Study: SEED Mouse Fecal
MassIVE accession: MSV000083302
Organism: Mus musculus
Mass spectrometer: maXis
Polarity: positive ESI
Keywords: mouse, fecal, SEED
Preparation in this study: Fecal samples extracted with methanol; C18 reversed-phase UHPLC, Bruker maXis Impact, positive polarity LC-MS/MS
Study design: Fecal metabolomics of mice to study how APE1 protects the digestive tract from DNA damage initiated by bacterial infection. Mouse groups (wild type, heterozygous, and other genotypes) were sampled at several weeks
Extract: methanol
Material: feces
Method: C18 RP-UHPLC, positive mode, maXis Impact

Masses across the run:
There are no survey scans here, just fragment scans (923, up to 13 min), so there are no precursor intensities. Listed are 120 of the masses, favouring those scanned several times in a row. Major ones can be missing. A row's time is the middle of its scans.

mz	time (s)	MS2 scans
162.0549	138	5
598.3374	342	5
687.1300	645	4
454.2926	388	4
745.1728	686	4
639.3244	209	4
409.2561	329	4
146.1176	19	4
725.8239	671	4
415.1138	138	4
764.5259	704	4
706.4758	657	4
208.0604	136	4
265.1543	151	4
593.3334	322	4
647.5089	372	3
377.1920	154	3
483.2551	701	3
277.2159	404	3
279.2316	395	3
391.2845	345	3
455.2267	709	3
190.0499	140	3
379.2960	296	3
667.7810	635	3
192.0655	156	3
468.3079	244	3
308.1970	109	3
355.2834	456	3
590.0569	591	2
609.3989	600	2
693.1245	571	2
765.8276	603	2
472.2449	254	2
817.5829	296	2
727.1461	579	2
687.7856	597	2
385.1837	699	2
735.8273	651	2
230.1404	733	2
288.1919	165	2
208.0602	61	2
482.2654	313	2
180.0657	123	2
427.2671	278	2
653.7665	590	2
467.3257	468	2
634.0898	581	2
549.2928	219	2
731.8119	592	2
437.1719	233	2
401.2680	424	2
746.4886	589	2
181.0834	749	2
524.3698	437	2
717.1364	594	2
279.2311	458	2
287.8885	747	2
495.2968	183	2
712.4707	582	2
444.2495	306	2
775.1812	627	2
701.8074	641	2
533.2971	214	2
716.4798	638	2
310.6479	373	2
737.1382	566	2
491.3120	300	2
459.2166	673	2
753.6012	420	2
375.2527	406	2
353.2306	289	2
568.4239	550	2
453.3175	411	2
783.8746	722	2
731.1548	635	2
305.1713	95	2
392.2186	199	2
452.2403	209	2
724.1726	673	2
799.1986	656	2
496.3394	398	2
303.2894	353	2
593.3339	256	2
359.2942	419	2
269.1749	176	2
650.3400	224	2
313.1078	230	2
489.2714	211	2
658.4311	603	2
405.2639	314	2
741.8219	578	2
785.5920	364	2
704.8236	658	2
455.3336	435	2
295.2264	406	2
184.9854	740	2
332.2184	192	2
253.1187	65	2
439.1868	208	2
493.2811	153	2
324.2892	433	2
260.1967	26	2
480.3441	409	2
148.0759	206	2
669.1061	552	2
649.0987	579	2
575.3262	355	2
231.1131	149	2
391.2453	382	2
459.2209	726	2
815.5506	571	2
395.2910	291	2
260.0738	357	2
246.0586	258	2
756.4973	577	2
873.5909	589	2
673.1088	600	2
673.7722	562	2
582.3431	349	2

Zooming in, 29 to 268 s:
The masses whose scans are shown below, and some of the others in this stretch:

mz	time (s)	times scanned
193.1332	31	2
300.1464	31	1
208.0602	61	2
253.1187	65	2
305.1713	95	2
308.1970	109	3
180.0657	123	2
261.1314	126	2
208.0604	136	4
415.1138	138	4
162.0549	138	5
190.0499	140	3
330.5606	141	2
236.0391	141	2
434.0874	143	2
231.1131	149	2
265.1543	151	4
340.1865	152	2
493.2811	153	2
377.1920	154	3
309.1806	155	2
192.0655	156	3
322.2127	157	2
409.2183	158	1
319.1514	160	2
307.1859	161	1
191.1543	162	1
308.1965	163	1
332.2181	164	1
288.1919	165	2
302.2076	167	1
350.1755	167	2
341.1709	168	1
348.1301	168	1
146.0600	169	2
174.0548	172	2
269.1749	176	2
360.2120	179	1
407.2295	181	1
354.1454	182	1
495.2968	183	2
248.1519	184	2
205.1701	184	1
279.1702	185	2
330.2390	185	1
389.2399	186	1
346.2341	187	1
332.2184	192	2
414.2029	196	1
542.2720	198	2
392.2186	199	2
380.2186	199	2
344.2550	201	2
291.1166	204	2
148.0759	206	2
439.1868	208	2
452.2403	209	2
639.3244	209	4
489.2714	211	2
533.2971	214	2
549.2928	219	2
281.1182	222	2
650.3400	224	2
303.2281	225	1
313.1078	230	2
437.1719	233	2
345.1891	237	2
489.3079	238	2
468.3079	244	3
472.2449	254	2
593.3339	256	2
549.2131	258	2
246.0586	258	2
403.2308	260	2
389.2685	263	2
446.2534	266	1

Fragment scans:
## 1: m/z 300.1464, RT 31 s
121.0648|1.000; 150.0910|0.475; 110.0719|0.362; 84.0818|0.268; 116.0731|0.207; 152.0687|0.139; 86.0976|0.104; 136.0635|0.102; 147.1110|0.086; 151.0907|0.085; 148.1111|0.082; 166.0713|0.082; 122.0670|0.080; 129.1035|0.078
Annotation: Small ions: 121.0648 C8H9O+. Candidate ion formulas, none certain: C14H23ClN3O2+, score 0.29. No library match.

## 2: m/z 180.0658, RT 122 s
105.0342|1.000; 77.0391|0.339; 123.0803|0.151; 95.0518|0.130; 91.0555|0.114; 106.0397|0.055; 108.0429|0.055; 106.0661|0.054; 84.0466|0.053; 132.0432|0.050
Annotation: The ion is C9H10NO3+. A better scan would help confirm this. Estimated probability 0.93.
Peak assignments: 105.0342 C7H5O+ loss of C2H5NO2; 77.0391 C6H5+

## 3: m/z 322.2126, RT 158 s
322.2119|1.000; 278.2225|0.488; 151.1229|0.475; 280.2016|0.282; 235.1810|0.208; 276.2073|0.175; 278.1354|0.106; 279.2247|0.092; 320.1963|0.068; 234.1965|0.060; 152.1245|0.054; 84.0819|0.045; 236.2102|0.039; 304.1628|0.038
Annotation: Ion formula probably C17H28N3O3+. A better scan would help confirm this. Estimated probability 0.89.
Peak assignments: 322.2119 precursor; 280.2016 C15H26N3O2+ loss of C2H2O; 278.2225 C16H28N3O+ loss of CO2; 276.2073 C16H26N3O+ loss of CH2O2; 235.1810 C14H23N2O+ loss of C3H5NO2; 234.1965 C14H24N3+ loss of C3H4O3; 151.1229 C9H15N2+

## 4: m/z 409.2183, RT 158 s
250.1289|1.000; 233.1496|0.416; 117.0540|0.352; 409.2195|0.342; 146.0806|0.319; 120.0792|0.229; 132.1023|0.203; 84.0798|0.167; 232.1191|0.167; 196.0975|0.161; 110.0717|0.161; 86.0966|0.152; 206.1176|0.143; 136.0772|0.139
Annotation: C17H33N2O9+; most likely C17H32N2O9 as [M+H]+. No structure assigned. Estimated probability 0.82.
Peak assignments: 409.2195 precursor; 250.1289 C10H20NO6+; 233.1496 C10H21N2O4+; 232.1191 C10H18NO5+; 206.1176 C12H16NO2+; 196.0975 C10H14NO3+; 146.0806 C6H12NO3+; 132.1023 C6H14NO2+; 117.0540 C5H9O3+; 86.0966 C5H12N+; 84.0798 C5H10N+

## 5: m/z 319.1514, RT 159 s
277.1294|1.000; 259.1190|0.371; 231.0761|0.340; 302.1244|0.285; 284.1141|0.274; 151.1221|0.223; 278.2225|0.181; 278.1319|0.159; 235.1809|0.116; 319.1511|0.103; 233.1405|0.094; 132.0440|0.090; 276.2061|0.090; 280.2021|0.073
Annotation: Ion formula probably C14H19N6O3+. Estimated probability 0.77.
Peak assignments: 319.1511 precursor; 302.1244 C14H16N5O3+ loss of NH3; 284.1141 C14H14N5O2+ loss of H2O + NH3; 277.1294 C13H17N4O3+ loss of CH2N2; 259.1190 C13H15N4O2+ loss of CH4N2O; 233.1405 C12H17N4O+ loss of C2H2N2O2; 231.0761 C12H11N2O3+ loss of C2H8N4; 151.1221 C9H15N2+; 132.0440 C8H6NO+

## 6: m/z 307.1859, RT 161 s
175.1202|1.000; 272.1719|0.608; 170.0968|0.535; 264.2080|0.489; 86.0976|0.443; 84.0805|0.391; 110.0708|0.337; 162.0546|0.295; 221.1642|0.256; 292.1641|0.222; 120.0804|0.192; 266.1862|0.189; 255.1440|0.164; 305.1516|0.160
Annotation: Small ions: 110.0708 C5H8N3+, 84.0805 C5H10N+. Commonly read as 110.0708 (histidine immonium), 84.0805 (lysine or pipecolate immonium), though other structures fit. Candidate ion formulas, none certain: C13H27N2O6+, score 0.13. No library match.

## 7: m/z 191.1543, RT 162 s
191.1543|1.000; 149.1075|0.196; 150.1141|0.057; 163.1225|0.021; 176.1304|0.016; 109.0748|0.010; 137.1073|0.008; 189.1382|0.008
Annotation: C12H19N2+; most likely C12H18N2 as [M+H]+. No structure assigned. Estimated probability 0.71.
Peak assignments: 191.1543 precursor; 163.1225 C10H15N2+ loss of C2H4; 150.1141 C9H14N2+•; 149.1075 C9H13N2+ loss of C3H6; 137.1073 C8H13N2+ loss of C4H6

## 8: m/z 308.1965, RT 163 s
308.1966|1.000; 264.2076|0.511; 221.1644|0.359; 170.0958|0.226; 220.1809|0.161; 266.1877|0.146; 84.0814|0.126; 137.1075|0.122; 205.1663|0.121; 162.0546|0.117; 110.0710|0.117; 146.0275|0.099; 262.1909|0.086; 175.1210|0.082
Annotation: C16H26N3O3+; most likely C16H25N3O3 as [M+H]+. No structure assigned. Estimated probability 0.77.
Peak assignments: 308.1966 precursor; 264.2076 C15H26N3O+ loss of CO2; 262.1909 C15H24N3O+ loss of CH2O2; 221.1644 C13H21N2O+ loss of C3H5NO2; 220.1809 C13H22N3+ loss of C3H4O3; 162.0546 C9H8NO2+; 137.1075 C8H13N2+; 110.0710 C5H8N3+; 84.0814 C5H10N+

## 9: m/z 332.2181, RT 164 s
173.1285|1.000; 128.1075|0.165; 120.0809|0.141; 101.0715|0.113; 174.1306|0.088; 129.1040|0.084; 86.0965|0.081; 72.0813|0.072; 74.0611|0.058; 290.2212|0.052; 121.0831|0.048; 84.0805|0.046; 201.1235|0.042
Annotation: C15H30N3O5+; most likely C15H29N3O5 as [M+H]+. No structure assigned. Estimated probability 0.97.
Structure candidates for C15H29N3O5 [M+H]+, most likely first: Thr-Val-Ile, CCC(C)C(NC(=O)C(NC(=O)C(N)C(C)O)C(C)C)C(=O)O: 0.19; Thr-Val-Leu, CC(C)CC(NC(=O)C(NC(=O)C(N)C(C)O)C(C)C)C(=O)O: 0.17; not listed: 0.64
Peak assignments: 201.1235 C9H17N2O3+; 173.1285 C8H17N2O2+; 128.1075 C7H14NO+; 120.0809 C8H10N+; 101.0715 C4H9N2O+; 86.0965 C5H12N+; 84.0805 C5H10N+; 72.0813 C4H10N+

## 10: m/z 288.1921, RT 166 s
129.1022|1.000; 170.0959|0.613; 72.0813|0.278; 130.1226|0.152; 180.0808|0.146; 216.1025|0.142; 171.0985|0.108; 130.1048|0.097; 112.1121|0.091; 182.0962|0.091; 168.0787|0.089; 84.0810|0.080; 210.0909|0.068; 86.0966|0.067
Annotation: C13H26N3O4+; most likely C13H25N3O4 as [M+H]+. No structure assigned. Estimated probability 0.89.
Peak assignments: 170.0959 C12H12N+; 130.1226 C7H16NO+; 129.1022 C6H13N2O+; 112.1121 C7H14N+; 86.0966 C5H12N+; 84.0810 C5H10N+; 72.0813 C4H10N+

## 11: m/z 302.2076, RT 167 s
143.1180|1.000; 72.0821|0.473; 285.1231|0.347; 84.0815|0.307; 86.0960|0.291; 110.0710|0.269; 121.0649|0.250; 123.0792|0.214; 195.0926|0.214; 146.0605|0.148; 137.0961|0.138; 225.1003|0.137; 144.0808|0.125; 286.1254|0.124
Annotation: C14H28N3O4+; most likely C14H27N3O4 as [M+H]+. No structure assigned. A better scan would help confirm this. Estimated probability 0.91.
Structure candidates for C14H27N3O4 [M+H]+, most likely first: Ala-Leu-Val, CC(C)CC(NC(=O)C(C)N)C(=O)NC(C(=O)O)C(C)C: 0.11; Ala-Ile-Val, CCC(C)C(NC(=O)C(C)N)C(=O)NC(C(=O)O)C(C)C: 0.10; Leu-Ala-Val, CC(C)CC(N)C(=O)NC(C)C(=O)NC(C(=O)O)C(C)C: 0.03; not listed: 0.76
Peak assignments: 146.0605 C9H8NO+; 144.0808 C10H10N+; 143.1180 C7H15N2O+; 137.0961 C9H13O+; 123.0792 C6H9N3+•; 121.0649 C8H9O+; 110.0710 C5H8N3+; 86.0960 C5H12N+; 84.0815 C5H10N+

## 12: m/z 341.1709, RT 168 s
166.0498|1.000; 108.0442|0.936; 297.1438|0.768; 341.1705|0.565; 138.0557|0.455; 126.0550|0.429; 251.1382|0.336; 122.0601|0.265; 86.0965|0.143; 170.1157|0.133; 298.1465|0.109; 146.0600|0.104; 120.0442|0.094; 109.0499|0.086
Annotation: Ion formula probably C16H25N2O6+. Possibly formed in the source. Estimated probability 0.88.
Peak assignments: 341.1705 precursor; 297.1438 C14H21N2O5+ loss of C2H4O; 251.1382 C13H19N2O3+ loss of C3H6O3; 166.0498 C8H8NO3+; 146.0600 C9H8NO+; 138.0557 C7H8NO2+; 126.0550 C6H8NO2+; 122.0601 C7H8NO+; 120.0442 C7H6NO+; 108.0442 C6H6NO+; 86.0965 C5H12N+

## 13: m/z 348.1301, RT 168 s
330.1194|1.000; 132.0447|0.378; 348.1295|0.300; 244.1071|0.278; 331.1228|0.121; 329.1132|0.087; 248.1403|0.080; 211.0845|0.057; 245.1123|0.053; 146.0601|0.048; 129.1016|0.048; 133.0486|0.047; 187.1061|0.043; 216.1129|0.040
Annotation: Precursor loses H2O to 330.1194. Formula: undetermined. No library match.

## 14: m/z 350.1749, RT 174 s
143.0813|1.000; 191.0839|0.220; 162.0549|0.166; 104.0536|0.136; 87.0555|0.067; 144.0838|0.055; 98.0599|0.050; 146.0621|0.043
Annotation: C14H28N3O5S+; most likely C14H27N3O5S as [M+H]+. No structure assigned. Estimated probability 0.93.
Structure candidates for C14H27N3O5S [M+H]+, most likely first: Ser-Met-Leu, CSCCC(NC(=O)C(N)CO)C(=O)NC(CC(C)C)C(=O)O: 0.20; Ser-Met-Ile, CCC(C)C(NC(=O)C(CCSC)NC(=O)C(N)CO)C(=O)O: 0.10; not listed: 0.70
Peak assignments: 191.0839 C7H15N2O2S+; 162.0549 C9H8NO2+; 143.0813 C6H11N2O2+; 104.0536 C4H10NS+; 98.0599 C5H8NO+; 87.0555 C3H7N2O+

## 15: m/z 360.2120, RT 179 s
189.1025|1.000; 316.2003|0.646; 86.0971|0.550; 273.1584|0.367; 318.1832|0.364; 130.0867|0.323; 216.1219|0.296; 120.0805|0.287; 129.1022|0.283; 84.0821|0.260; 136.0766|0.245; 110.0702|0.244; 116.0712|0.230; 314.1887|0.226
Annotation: C16H30N3O6+; most likely C16H29N3O6 as [M+H]+. No structure assigned. A better scan would help confirm this. Estimated probability 0.91.
Structure candidates for C16H29N3O6 [M+H]+, most likely first: Val-Glu-Leu, CC(C)CC(NC(=O)C(CCC(=O)O)NC(=O)C(N)C(C)C)C(=O)O: 0.12; Val-Glu-Ile, CCC(C)C(NC(=O)C(CCC(=O)O)NC(=O)C(N)C(C)C)C(=O)O: 0.04; Glu-Val-Leu, CC(C)CC(NC(=O)C(NC(=O)C(N)CCC(=O)O)C(C)C)C(=O)O: 0.04; not listed: 0.80
Peak assignments: 216.1219 C10H18NO4+; 189.1025 C11H13N2O+; 136.0766 C8H10NO+; 130.0867 C6H12NO2+; 129.1022 C6H13N2O+; 120.0805 C8H10N+; 116.0712 C5H10NO2+; 110.0702 C5H8N3+; 86.0971 C5H12N+

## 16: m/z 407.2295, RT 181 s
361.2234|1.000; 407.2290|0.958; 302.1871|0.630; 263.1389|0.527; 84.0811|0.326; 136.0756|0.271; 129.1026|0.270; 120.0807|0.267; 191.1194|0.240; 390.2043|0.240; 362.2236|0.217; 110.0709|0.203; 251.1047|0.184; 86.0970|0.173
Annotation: Ion formula probably C20H31N4O5+. Estimated probability 0.54.
Peak assignments: 407.2290 precursor; 390.2043 C20H28N3O5+ loss of NH3; 361.2234 C19H29N4O3+ loss of CH2O2; 302.1871 C17H24N3O2+; 263.1389 C14H19N2O3+; 136.0756 C8H10NO+; 129.1026 C6H13N2O+; 120.0807 C8H10N+; 110.0709 C5H8N3+; 86.0970 C5H12N+; 84.0811 C5H10N+

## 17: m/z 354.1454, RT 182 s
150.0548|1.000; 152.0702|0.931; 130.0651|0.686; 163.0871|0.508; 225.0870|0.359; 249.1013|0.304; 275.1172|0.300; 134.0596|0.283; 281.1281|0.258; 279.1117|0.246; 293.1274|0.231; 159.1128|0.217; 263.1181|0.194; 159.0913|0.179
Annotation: C19H20N3O4+; most likely C19H19N3O4 as [M+H]+. No structure assigned. Estimated probability 0.86.
Structure candidates for C19H19N3O4 [M+H]+, most likely first: Cc1ncc(CO)c(C2NC(C(=O)O)Cc3c2[nH]c2ccccc32)c1O: 0.46; Cc1ncc(CO)c(C=NC(Cc2c[nH]c3ccccc23)C(=O)O)c1O: 0.09; O=C(O)C1=CC(=CC=NC(Cc2c[nH]c3ccccc23)C(=O)O)CCN1: 0.03; not listed: 0.42
Peak assignments: 293.1274 C18H17N2O2+ loss of CH3NO2; 281.1281 C17H17N2O2+ loss of C2H3NO2; 279.1117 C17H15N2O2+ loss of C2H5NO2; 275.1172 C18H15N2O+ loss of CH5NO3; 263.1181 C17H15N2O+ loss of C2H5NO3; 249.1013 C16H13N2O+; 225.0870 C10H13N2O4+; 163.0871 C9H11N2O+; 159.0913 C10H11N2+; 152.0702 C8H10NO2+; 150.0548 C8H8NO2+; 134.0596 C8H8NO+; 130.0651 C9H8N+

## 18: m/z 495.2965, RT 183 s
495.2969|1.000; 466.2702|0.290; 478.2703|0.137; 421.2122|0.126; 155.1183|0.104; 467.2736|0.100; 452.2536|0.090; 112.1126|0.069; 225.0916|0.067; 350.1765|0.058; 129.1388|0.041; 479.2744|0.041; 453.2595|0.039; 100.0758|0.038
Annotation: C28H39N4O4+; most likely C28H38N4O4 as [M+H]+. No structure assigned. Estimated probability 0.76. Likely class: Macrolactams.
Structure candidates for C28H38N4O4 [M+H]+, most likely first: O=C1CC2NCCCNCCCCN(CCCN1)C(=O)CCc1ccc(O)c(c1)Oc1ccc2cc1 (in silico): 0.17; not listed: 0.83
Peak assignments: 495.2969 precursor; 478.2703 C28H36N3O4+ loss of NH3; 466.2702 C27H36N3O4+ loss of CH3N; 452.2536 C26H34N3O4+ loss of C2H5N; 421.2122 C25H29N2O4+ loss of C3H10N2; 350.1765 C22H24NO3+; 225.0916 C15H13O2+; 155.1183 C8H15N2O+; 129.1388 C7H17N2+; 112.1126 C7H14N+; 100.0758 C5H10NO+

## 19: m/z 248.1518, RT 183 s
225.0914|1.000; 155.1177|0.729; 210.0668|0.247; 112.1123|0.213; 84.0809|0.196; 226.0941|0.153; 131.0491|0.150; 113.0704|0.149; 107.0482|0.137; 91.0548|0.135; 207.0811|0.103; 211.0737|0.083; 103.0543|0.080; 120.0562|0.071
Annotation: Small ions: 113.0704 C5H9N2O+, 112.1123 C7H14N+, 84.0809 C5H10N+. Commonly read as 84.0809 (lysine or pipecolate immonium), though other structures fit. Formula: undetermined. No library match.

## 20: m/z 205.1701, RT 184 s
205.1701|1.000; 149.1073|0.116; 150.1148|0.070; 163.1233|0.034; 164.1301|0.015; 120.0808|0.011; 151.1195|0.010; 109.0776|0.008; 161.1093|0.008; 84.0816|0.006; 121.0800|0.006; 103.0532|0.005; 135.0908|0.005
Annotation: C13H21N2+; most likely C13H20N2 as [M+H]+. No structure assigned. Estimated probability 0.82.
Peak assignments: 205.1701 precursor; 164.1301 C10H16N2+•; 163.1233 C10H15N2+ loss of C3H6; 150.1148 C9H14N2+•; 149.1073 C9H13N2+ loss of C4H8; 135.0908 C8H11N2+ loss of C5H10; 120.0808 C8H10N+ loss of C5H11N; 103.0532 C8H7+; 84.0816 C5H10N+

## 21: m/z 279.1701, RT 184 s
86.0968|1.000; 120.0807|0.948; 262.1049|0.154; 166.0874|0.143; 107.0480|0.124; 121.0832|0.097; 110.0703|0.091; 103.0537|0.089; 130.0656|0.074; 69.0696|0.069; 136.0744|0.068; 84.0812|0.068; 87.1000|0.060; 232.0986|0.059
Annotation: [M+H]+ of C15H22N2O3; a weak lead is H-Leu-Phe-OH, CC(C)CC(N)C(=O)NC(Cc1ccccc1)C(=O)O or something close to it. Estimated probability 0.65.
Structure candidates for C15H22N2O3 [M+H]+, most likely first: H-Leu-Phe-OH, CC(C)CC(N)C(=O)NC(Cc1ccccc1)C(=O)O: 0.29; Phenylalanylisoleucine, CCC(C)C(NC(=O)C(N)Cc1ccccc1)C(=O)O: 0.11; H-Ile-Phe, CCC(C)C(N)C(=O)NC(Cc1ccccc1)C(=O)O: 0.08; H-Phe-Leu-OH, CC(C)CC(NC(=O)C(N)Cc1ccccc1)C(=O)O: 0.03; not listed: 0.49
Peak assignments: 130.0656 C9H8N+; 120.0807 C8H10N+; 103.0537 C8H7+; 86.0968 C5H12N+; 84.0812 C5H10N+; 69.0696 C5H9+

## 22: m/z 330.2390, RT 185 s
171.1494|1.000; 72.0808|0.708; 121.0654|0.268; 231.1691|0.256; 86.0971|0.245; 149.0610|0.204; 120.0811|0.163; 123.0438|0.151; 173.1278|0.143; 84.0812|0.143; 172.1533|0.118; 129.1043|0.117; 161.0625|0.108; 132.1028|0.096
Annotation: C16H32N3O4+; most likely C16H31N3O4 as [M+H]+. No structure assigned. A better scan would help confirm this. Estimated probability 0.85.
Peak assignments: 231.1691 C11H23N2O3+ loss of C5H9NO; 173.1278 C8H17N2O2+; 171.1494 C9H19N2O+; 132.1028 C6H14NO2+; 121.0654 C8H9O+; 120.0811 C8H10N+; 86.0971 C5H12N+; 84.0812 C5H10N+; 72.0808 C4H10N+

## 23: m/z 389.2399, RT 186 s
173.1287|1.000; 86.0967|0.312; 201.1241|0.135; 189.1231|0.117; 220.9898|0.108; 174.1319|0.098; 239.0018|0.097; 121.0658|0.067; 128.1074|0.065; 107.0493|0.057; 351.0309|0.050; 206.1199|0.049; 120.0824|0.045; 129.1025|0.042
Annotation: Ion formula probably C17H33N4O6+. Estimated probability 0.69.
Peak assignments: 201.1241 C9H17N2O3+; 189.1231 C8H17N2O3+; 173.1287 C8H17N2O2+; 129.1025 C6H13N2O+; 128.1074 C7H14NO+; 107.0493 C7H7O+; 86.0967 C5H12N+

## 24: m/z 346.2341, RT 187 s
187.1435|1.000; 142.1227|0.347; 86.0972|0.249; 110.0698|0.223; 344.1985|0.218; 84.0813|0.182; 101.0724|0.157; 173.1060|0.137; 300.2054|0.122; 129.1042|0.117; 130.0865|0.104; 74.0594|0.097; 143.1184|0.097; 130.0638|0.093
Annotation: C16H32N3O5+; most likely C16H31N3O5 as [M+H]+. No structure assigned. A better scan would help confirm this. Estimated probability 0.87.
Structure candidates for C16H31N3O5 [M+H]+, most likely first: Thr-Ile-Leu, CCC(C)C(NC(=O)C(N)C(C)O)C(=O)NC(CC(C)C)C(=O)O: 0.08; Thr-Ile-Ile, CCC(C)C(NC(=O)C(NC(=O)C(N)C(C)O)C(C)CC)C(=O)O: 0.06; Thr-Leu-Ile, CCC(C)C(NC(=O)C(CC(C)C)NC(=O)C(N)C(C)O)C(=O)O: 0.04; Thr-Leu-Leu, CC(C)CC(NC(=O)C(CC(C)C)NC(=O)C(N)C(C)O)C(=O)O: 0.04; not listed: 0.78
Peak assignments: 187.1435 C9H19N2O2+; 143.1184 C7H15N2O+; 142.1227 C8H16NO+; 130.0865 C6H12NO2+; 86.0972 C5H12N+; 84.0813 C5H10N+; 74.0594 C3H8NO+

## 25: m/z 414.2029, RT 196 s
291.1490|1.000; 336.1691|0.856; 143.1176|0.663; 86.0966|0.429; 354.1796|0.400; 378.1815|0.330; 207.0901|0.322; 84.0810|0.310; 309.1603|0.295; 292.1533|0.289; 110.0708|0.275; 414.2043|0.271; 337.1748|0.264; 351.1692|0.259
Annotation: Ion formula probably C22H28N3O5+. Estimated probability 0.52.
Peak assignments: 414.2043 precursor; 378.1815 C22H24N3O3+ loss of 2 H2O; 354.1796 C20H24N3O3+ loss of C2H4O2; 351.1692 C21H23N2O3+ loss of CH5NO2; 336.1691 C20H22N3O2+ loss of C2H6O3; 309.1603 C19H21N2O2+; 291.1490 C19H19N2O+; 143.1176 C7H15N2O+; 110.0708 C5H8N3+; 86.0966 C5H12N+; 84.0810 C5H10N+

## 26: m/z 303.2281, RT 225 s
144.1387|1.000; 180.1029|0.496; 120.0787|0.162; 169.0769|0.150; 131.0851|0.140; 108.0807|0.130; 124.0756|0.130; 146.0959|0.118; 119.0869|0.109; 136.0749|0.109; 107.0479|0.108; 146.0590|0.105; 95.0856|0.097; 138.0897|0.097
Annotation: C15H31N2O4+; most likely C15H30N2O4 as [M+H]+. No structure assigned. A better scan would help confirm this. Estimated probability 0.82.
Peak assignments: 146.0959 C10H12N+; 146.0590 C9H8NO+; 144.1387 C8H18NO+; 136.0749 C8H10NO+; 131.0851 C10H11+; 124.0756 C7H10NO+; 108.0807 C7H10N+; 95.0856 C7H11+

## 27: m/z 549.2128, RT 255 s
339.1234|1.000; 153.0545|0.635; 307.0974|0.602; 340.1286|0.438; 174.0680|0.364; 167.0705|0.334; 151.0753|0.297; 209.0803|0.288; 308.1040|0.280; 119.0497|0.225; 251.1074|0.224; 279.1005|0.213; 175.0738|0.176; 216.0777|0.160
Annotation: Ion formula probably C31H33O9+. Estimated probability 0.74.
Peak assignments: 339.1234 C20H19O5+; 308.1040 C19H16O4+•; 307.0974 C19H15O4+; 279.1005 C18H15O3+; 251.1074 C17H15O2+; 216.0777 C13H12O3+•; 209.0803 C11H13O4+; 174.0680 C11H10O2+•; 167.0705 C9H11O3+; 153.0545 C8H9O3+; 151.0753 C9H11O2+; 119.0497 C8H7O+

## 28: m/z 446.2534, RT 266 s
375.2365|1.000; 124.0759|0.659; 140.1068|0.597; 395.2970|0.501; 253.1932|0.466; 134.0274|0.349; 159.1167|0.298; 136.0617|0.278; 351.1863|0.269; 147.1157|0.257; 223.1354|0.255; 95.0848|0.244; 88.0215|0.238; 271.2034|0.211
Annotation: Small ions: 159.1167 C12H15+, 124.0759 C7H10NO+, 95.0848 C7H11+. Formula: undetermined. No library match.

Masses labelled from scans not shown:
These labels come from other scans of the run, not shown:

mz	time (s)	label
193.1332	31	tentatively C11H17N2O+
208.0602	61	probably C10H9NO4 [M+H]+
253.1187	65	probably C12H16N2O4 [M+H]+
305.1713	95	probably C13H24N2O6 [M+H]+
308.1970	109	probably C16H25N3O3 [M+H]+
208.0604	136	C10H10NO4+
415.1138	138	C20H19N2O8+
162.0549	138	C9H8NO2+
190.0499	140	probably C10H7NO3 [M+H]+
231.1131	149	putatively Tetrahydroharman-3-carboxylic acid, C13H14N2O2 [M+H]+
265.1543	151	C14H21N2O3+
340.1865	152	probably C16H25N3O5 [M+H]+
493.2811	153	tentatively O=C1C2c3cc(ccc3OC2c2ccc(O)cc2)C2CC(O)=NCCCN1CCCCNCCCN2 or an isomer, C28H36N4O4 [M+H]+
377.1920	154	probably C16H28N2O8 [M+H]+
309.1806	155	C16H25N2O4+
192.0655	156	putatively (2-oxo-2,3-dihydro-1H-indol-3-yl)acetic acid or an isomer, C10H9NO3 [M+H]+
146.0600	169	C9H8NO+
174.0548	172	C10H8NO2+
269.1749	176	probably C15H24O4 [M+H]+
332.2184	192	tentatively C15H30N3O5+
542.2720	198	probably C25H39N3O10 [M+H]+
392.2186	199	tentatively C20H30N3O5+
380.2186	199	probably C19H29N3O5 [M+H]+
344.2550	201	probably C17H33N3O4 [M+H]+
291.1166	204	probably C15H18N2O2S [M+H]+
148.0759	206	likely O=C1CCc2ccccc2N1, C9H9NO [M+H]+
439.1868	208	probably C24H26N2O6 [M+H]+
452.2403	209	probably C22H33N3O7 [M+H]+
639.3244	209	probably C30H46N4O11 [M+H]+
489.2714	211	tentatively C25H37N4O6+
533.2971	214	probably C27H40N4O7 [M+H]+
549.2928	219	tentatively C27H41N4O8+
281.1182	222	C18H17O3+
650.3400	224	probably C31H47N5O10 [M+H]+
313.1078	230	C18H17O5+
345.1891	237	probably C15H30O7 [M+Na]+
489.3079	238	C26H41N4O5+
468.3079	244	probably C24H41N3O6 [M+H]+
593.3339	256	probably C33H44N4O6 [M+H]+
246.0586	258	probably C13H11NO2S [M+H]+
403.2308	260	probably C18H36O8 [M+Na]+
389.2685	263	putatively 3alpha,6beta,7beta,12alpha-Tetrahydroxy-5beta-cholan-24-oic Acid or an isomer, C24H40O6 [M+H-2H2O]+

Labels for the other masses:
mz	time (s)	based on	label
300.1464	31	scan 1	unassigned
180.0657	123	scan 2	probably C9H10NO3+
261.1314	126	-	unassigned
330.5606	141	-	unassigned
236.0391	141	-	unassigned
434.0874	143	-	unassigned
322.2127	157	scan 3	tentatively C17H28N3O3+
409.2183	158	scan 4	probably C17H32N2O9 [M+H]+
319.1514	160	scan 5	tentatively C14H19N6O3+
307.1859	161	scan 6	unassigned
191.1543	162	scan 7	probably C12H18N2 [M+H]+
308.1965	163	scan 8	probably C16H25N3O3 [M+H]+
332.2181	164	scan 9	probably C15H29N3O5 [M+H]+
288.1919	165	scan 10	probably C13H25N3O4 [M+H]+
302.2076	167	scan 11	probably C14H27N3O4 [M+H]+
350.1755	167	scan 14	probably C14H27N3O5S [M+H]+
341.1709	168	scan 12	tentatively C16H25N2O6+
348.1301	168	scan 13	unassigned
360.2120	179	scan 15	probably C16H29N3O6 [M+H]+
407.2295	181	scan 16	tentatively C20H31N4O5+
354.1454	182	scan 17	probably C19H19N3O4 [M+H]+
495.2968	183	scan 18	probably C28H38N4O4 [M+H]+
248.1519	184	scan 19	unassigned
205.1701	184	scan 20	probably C13H20N2 [M+H]+
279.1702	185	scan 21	tentatively H-Leu-Phe-OH or an isomer, C15H22N2O3 [M+H]+
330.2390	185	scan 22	probably C16H31N3O4 [M+H]+
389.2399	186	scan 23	tentatively C17H33N4O6+
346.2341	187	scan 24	probably C16H31N3O5 [M+H]+
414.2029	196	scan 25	tentatively C22H28N3O5+
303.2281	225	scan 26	probably C15H30N2O4 [M+H]+
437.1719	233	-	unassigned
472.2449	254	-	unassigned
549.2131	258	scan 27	tentatively C31H33O9+
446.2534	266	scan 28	unassigned